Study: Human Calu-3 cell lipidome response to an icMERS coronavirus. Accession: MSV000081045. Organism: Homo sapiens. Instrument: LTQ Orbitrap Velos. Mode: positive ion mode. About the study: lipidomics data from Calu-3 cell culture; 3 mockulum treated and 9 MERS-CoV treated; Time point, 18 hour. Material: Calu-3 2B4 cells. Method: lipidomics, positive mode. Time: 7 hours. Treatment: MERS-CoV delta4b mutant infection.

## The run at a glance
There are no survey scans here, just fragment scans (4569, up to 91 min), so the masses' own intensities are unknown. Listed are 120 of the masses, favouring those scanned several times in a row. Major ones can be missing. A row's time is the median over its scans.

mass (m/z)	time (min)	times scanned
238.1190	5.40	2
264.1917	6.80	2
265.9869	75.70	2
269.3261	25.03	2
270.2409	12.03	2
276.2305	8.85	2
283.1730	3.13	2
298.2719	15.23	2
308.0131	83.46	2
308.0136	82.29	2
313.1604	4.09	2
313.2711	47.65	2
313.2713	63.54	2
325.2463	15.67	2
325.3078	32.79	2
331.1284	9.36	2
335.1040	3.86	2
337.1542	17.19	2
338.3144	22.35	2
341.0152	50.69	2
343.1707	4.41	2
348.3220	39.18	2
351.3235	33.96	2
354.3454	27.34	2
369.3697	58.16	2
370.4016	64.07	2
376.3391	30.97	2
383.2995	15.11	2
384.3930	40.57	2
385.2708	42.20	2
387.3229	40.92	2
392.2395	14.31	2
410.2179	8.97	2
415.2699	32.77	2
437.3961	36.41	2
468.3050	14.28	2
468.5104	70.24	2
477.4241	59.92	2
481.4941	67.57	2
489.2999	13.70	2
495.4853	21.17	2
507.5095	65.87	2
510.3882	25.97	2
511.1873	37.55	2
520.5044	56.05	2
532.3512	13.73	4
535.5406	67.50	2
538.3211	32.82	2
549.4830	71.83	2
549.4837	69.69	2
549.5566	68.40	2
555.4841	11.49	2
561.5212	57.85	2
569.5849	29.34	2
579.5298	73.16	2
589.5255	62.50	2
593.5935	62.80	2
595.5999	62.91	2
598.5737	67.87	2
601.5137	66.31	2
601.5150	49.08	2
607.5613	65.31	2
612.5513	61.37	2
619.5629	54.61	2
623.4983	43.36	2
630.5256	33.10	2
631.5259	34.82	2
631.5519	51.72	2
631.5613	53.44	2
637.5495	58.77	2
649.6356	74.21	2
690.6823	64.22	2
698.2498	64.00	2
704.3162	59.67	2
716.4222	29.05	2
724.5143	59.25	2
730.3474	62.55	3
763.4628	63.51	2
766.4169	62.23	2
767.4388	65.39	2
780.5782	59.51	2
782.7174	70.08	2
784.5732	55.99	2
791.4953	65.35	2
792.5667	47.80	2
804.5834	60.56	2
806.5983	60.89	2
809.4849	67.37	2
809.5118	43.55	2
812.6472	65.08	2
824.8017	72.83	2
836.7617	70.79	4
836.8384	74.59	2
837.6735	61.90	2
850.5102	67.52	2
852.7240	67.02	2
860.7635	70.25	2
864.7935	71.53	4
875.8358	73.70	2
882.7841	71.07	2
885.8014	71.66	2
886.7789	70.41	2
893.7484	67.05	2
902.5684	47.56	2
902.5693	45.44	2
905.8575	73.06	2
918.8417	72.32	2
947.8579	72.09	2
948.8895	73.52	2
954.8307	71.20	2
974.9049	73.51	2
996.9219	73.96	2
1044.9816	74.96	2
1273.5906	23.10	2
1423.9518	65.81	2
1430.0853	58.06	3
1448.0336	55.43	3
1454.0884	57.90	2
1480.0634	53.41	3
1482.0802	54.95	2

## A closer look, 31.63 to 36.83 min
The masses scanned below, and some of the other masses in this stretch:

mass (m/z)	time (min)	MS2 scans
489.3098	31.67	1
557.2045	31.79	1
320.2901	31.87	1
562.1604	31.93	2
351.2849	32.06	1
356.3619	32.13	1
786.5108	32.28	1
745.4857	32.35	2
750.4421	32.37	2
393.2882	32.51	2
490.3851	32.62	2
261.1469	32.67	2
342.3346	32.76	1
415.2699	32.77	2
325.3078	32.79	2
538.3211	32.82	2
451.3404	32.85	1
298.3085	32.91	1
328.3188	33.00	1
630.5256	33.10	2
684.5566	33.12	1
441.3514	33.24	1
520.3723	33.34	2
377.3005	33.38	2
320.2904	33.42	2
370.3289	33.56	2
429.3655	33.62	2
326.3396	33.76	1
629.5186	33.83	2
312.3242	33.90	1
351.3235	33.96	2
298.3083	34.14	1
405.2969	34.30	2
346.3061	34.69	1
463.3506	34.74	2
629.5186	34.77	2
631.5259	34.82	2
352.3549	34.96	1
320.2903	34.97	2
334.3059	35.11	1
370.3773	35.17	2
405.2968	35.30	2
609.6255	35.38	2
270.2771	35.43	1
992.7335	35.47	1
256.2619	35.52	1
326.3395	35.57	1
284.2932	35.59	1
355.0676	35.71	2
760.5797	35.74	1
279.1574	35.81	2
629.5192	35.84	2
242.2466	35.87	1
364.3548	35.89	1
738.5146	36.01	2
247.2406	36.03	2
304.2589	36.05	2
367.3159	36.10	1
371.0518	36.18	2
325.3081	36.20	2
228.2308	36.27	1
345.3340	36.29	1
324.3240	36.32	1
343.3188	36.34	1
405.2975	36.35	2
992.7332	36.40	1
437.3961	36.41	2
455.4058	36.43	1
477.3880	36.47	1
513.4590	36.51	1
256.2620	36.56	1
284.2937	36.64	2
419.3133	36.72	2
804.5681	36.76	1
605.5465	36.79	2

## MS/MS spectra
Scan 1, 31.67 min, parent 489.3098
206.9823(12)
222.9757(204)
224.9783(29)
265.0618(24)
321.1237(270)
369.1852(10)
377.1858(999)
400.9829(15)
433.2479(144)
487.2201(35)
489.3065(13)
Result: Ion C29H46O4P+, likely [M+H]+ of C29H45O4P; structure open.
Candidates for C29H45O4P [M+H]+, with the chance of each:
  0.37 bis(2,4-ditert-butylphenyl) methyl phosphate, COP(=O)(Oc1ccc(C(C)(C)C)cc1C(C)(C)C)Oc1ccc(C(C)(C)C)cc1C(C)(C)C
  0.63 other
Peak assignments:
  489.3065: C29H46O4P+ (precursor)
  433.2479: C25H38O4P+
  377.1858: C21H30O4P+
  321.1237: C17H22O4P+

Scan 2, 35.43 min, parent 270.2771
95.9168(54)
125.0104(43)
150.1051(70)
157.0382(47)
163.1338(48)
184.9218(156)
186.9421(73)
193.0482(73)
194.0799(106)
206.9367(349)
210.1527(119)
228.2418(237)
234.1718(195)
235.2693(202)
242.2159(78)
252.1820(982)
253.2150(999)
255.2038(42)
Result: Tentative composition C17H36NO+. A better scan would help confirm this. Some main peaks are unassigned, so the spectrum may be mixed.

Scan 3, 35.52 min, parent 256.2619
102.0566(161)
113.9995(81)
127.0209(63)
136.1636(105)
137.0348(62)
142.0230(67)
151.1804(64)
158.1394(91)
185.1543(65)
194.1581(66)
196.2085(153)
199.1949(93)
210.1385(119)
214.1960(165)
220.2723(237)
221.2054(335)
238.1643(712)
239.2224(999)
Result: Tentative composition C16H34NO+. Some main peaks are unassigned, so the spectrum may be mixed.

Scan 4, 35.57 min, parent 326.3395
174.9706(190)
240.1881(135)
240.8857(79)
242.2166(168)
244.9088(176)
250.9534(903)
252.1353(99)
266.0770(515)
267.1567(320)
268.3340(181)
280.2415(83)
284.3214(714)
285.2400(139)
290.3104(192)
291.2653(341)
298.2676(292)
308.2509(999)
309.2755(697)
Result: Tentative composition C21H44NO+. A better scan would help confirm this.

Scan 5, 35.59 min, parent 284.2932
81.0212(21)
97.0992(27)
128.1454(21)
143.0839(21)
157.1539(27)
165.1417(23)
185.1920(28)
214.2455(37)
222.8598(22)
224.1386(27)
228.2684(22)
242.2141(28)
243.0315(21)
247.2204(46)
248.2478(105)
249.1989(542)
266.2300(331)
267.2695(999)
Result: Tentative composition C18H38NO+.

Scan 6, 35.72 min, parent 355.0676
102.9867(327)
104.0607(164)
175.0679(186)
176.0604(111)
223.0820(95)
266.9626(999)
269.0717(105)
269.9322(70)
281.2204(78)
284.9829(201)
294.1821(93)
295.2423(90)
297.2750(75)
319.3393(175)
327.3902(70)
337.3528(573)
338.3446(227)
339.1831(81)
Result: Reads as siloxane background ion. A better scan would help confirm this.

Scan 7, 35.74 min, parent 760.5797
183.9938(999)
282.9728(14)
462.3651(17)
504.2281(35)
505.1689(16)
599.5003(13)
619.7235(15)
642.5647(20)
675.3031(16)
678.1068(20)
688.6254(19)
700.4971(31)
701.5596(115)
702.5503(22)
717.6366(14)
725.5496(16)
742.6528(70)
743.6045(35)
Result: A weak lead: PC 34:1, C42H82NO8P, [M+H]+. A better scan would help confirm this.

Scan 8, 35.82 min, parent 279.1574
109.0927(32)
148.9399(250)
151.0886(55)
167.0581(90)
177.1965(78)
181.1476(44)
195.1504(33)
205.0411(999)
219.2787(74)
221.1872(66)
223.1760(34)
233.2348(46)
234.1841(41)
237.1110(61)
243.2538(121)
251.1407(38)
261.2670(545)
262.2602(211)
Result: Composition C16H23O4+; not identified further. A better scan would help confirm this. Some main peaks are unassigned, so the spectrum may be mixed.

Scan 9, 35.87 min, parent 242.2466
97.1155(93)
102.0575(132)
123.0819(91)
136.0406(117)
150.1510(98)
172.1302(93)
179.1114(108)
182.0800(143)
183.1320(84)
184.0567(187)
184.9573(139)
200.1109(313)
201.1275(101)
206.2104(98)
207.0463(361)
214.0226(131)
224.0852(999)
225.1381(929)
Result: Tentative composition C15H32NO+. A better scan would help confirm this. Some main peaks are unassigned, so the spectrum may be mixed.

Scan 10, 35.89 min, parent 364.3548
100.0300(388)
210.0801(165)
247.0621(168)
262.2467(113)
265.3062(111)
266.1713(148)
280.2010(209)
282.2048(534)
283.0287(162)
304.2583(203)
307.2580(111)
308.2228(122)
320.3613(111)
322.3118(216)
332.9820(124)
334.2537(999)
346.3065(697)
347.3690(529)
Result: Tentative composition C24H46NO+. A better scan would help confirm this.

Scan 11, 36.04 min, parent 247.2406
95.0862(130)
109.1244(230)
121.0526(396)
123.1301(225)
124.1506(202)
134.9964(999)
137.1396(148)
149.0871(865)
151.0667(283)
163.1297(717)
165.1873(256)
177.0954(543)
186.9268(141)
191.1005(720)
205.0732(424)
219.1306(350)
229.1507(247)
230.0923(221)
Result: Composition C18H31+; not identified further. A better scan would help confirm this. Some main peaks are unassigned, so the spectrum may be mixed.

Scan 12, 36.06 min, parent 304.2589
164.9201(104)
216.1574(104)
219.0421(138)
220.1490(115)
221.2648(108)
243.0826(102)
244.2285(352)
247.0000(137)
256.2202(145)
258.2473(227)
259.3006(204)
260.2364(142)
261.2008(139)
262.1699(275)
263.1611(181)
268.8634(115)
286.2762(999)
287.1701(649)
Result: Composition C18H35NNaO+; not identified further. Another ion of the same compound would help confirm this. Some main peaks are unassigned, so the spectrum may be mixed.

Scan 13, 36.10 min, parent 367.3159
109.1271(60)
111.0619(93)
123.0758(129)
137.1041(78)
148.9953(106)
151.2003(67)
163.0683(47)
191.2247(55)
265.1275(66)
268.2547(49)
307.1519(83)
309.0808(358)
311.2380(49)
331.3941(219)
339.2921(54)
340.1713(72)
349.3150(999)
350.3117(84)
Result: Tentative composition C21H44NaO3+. Another ion of the same compound would help confirm this.

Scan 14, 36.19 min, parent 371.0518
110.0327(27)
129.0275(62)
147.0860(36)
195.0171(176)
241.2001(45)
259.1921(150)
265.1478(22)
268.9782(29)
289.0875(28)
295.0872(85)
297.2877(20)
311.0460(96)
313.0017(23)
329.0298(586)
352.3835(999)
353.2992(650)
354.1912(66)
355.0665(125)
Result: Reads as metal adduct ion. A better scan would help confirm this.

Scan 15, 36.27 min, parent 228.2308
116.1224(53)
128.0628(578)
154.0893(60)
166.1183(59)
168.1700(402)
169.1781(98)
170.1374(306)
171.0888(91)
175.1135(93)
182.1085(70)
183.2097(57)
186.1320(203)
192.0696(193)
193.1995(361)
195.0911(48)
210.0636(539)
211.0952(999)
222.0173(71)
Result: Tentative composition C14H30NO+. A better scan would help confirm this. Some main peaks are unassigned, so the spectrum may be mixed.

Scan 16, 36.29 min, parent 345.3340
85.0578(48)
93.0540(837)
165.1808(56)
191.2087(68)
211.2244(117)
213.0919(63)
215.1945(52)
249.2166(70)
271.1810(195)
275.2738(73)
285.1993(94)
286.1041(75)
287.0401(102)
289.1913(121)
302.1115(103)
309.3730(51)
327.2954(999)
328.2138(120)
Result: Tentative composition C21H45O3+. Some main peaks are unassigned, so the spectrum may be mixed.

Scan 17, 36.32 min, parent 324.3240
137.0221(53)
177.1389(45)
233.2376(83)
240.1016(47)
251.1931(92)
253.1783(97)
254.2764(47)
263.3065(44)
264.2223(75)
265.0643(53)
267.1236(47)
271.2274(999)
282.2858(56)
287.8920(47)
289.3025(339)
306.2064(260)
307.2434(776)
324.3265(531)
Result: Tentative composition C21H42NO+. A better scan would help confirm this. Some main peaks are unassigned, so the spectrum may be mixed.

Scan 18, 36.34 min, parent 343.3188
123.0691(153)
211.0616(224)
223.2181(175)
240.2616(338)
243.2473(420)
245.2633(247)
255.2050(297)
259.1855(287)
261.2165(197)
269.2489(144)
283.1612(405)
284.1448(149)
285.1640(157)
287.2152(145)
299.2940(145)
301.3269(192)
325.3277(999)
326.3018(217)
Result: Tentative composition C21H43O3+. A better scan would help confirm this. Some main peaks are unassigned, so the spectrum may be mixed.

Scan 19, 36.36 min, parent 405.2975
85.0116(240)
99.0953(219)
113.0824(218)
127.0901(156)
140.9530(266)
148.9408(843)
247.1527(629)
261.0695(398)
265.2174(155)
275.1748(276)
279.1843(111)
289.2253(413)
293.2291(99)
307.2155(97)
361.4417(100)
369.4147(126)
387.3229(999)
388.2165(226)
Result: Tentative composition C25H41O4+. A better scan would help confirm this. Some main peaks are unassigned, so the spectrum may be mixed.

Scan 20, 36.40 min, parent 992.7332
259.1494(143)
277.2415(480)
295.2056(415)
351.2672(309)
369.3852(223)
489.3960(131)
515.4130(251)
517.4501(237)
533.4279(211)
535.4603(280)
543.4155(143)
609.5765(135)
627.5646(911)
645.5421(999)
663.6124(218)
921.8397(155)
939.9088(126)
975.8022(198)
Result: Tentative composition C57H102NO12+. A better scan would help confirm this.

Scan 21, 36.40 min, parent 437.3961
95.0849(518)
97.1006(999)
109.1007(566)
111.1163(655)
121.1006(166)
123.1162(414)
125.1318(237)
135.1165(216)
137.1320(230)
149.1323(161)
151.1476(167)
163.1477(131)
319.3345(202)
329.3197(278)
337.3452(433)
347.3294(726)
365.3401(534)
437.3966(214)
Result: Tentative composition C28H53O3+.
Peak assignments:
  437.3966: C28H53O3+ (precursor)
  365.3401: C24H45O2+
  347.3294: C24H43O+
  337.3452: C23H45O+
  319.3345: C23H43+
  163.1477: C12H19+
  151.1476: C11H19+
  149.1323: C11H17+
  137.1320: C10H17+
  135.1165: C10H15+
  125.1318: C9H17+
  123.1162: C9H15+
  121.1006: C9H13+
  111.1163: C8H15+
  109.1007: C8H13+
  97.1006: C7H13+
  95.0849: C7H11+

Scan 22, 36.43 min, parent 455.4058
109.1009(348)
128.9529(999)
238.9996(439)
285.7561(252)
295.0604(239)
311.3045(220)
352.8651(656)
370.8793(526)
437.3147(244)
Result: Tentative composition C28H55O4+. A better scan would help confirm this.

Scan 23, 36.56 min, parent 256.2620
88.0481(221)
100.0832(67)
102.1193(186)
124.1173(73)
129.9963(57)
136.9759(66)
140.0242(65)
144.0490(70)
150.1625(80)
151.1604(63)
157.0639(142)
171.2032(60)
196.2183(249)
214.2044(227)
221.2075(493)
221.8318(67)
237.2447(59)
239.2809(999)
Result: Tentative composition C16H34NO+. Some main peaks are unassigned, so the spectrum may be mixed.

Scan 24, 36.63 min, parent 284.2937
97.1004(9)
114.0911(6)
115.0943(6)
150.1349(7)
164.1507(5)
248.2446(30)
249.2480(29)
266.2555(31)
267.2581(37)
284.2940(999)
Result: Tentative composition C18H38NO+.

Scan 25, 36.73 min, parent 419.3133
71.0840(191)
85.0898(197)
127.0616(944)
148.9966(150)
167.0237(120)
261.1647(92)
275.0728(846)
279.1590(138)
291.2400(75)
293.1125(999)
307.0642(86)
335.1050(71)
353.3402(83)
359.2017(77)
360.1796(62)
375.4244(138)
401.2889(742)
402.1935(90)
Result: Tentative composition C26H43O4+. A better scan would help confirm this. Some main peaks are unassigned, so the spectrum may be mixed.

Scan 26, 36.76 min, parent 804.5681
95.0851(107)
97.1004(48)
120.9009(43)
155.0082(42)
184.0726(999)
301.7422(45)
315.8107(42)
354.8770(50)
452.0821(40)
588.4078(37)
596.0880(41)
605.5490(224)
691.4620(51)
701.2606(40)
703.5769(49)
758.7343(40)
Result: Ion C43H83NO10P+, likely [M+H]+ of C43H82NO10P; structure open.
Peak assignments:
  605.5490: C39H73O4+
  184.0726: C5H15NO4P+
  97.1004: C7H13+
  95.0851: C7H11+

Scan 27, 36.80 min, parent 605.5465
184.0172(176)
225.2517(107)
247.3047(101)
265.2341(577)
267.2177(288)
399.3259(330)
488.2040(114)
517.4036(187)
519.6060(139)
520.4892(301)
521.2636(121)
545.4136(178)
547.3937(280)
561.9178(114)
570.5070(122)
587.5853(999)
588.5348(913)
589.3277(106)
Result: Composition C39H73O4+; not identified further. A better scan would help confirm this.

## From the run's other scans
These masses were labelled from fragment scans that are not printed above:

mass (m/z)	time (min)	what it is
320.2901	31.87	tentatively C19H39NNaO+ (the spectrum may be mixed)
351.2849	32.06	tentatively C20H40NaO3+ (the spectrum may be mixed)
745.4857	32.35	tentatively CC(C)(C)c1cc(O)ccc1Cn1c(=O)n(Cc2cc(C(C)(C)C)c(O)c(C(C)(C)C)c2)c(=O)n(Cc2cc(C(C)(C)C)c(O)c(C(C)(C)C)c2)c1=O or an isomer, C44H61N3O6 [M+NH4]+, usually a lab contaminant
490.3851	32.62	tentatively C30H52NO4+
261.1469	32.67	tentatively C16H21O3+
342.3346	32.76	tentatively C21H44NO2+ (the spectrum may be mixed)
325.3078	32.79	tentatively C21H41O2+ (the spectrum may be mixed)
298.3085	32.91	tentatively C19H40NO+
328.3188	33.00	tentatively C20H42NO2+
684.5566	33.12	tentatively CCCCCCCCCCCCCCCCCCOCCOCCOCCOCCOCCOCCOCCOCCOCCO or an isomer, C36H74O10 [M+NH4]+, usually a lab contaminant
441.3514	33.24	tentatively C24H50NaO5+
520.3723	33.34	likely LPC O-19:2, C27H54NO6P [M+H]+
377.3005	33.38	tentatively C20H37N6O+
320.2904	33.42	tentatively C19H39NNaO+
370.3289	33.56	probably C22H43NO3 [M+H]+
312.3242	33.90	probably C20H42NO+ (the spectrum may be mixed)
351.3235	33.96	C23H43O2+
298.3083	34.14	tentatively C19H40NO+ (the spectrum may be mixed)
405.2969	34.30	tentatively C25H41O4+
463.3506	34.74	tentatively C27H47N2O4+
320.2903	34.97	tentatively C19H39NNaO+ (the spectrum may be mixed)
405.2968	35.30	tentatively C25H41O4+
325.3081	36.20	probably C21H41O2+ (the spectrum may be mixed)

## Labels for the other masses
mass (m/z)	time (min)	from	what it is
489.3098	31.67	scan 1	probably C29H45O4P [M+H]+
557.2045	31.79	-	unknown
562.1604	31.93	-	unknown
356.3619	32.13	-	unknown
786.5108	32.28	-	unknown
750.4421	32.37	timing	probably [M+Na]+ of the molecule that gives 745.4857 (C44H61N3O6), usually a lab contaminant
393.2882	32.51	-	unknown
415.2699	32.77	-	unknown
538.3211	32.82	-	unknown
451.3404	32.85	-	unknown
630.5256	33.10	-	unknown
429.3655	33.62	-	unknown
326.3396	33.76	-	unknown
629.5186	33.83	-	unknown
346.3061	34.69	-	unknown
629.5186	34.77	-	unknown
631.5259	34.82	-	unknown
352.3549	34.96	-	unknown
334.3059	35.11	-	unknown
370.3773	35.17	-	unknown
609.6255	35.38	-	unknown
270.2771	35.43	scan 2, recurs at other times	tentatively C17H36NO+ (the spectrum may be mixed) (perhaps background, or a peak's tail)
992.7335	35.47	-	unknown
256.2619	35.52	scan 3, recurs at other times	tentatively C16H34NO+ (the spectrum may be mixed) (perhaps background, or a peak's tail)
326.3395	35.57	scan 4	tentatively C21H44NO+
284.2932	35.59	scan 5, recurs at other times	tentatively C18H38NO+ (perhaps background, or a peak's tail)
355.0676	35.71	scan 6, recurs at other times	probably a siloxane background ion (perhaps background, or a peak's tail)
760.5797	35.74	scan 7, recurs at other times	tentatively PC 34:1, C42H82NO8P [M+H]+ (perhaps background, or a peak's tail)
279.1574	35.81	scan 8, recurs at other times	probably C16H23O4+ (the spectrum may be mixed) (perhaps background, or a peak's tail)
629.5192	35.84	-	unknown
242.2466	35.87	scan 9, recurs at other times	tentatively C15H32NO+ (the spectrum may be mixed) (perhaps background, or a peak's tail)
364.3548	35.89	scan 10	tentatively C24H46NO+
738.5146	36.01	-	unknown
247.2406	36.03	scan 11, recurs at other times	probably C18H31+ (the spectrum may be mixed) (perhaps background, or a peak's tail)
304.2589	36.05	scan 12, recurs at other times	probably C18H35NNaO+ (the spectrum may be mixed) (perhaps background, or a peak's tail)
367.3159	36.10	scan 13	tentatively C21H44NaO3+
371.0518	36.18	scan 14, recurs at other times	probably a metal adduct ion (perhaps background, or a peak's tail)
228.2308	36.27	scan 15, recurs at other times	tentatively C14H30NO+ (the spectrum may be mixed) (perhaps background, or a peak's tail)
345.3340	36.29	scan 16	tentatively C21H45O3+ (the spectrum may be mixed)
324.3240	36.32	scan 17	tentatively C21H42NO+ (the spectrum may be mixed)
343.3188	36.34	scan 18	tentatively C21H43O3+ (the spectrum may be mixed)
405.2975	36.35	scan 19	tentatively C25H41O4+ (the spectrum may be mixed)
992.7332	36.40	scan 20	tentatively C57H102NO12+
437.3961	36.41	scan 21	tentatively C28H53O3+
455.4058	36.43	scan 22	tentatively C28H55O4+
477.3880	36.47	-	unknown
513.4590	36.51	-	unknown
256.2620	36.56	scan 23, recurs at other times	tentatively C16H34NO+ (the spectrum may be mixed) (perhaps background, or a peak's tail)
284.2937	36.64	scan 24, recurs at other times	tentatively C18H38NO+ (perhaps background, or a peak's tail)
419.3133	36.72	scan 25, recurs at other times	tentatively C26H43O4+ (the spectrum may be mixed) (perhaps background, or a peak's tail)
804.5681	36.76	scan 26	probably C43H82NO10P [M+H]+
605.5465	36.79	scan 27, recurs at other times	probably C39H73O4+ (perhaps background, or a peak's tail)

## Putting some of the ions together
- At 32.35 min, 2 masses probably come from one molecule, tentatively CC(C)(C)c1cc(O)ccc1Cn1c(=O)n(Cc2cc(C(C)(C)C)c(O)c(C(C)(C)C)c2)c(=O)n(Cc2cc(C(C)(C)C)c(O)c(C(C)(C)C)c2)c1=O or an isomer (C44H61N3O6), usually a lab contaminant: 745.4857 [M+NH4]+ and 750.4421 [M+Na]+.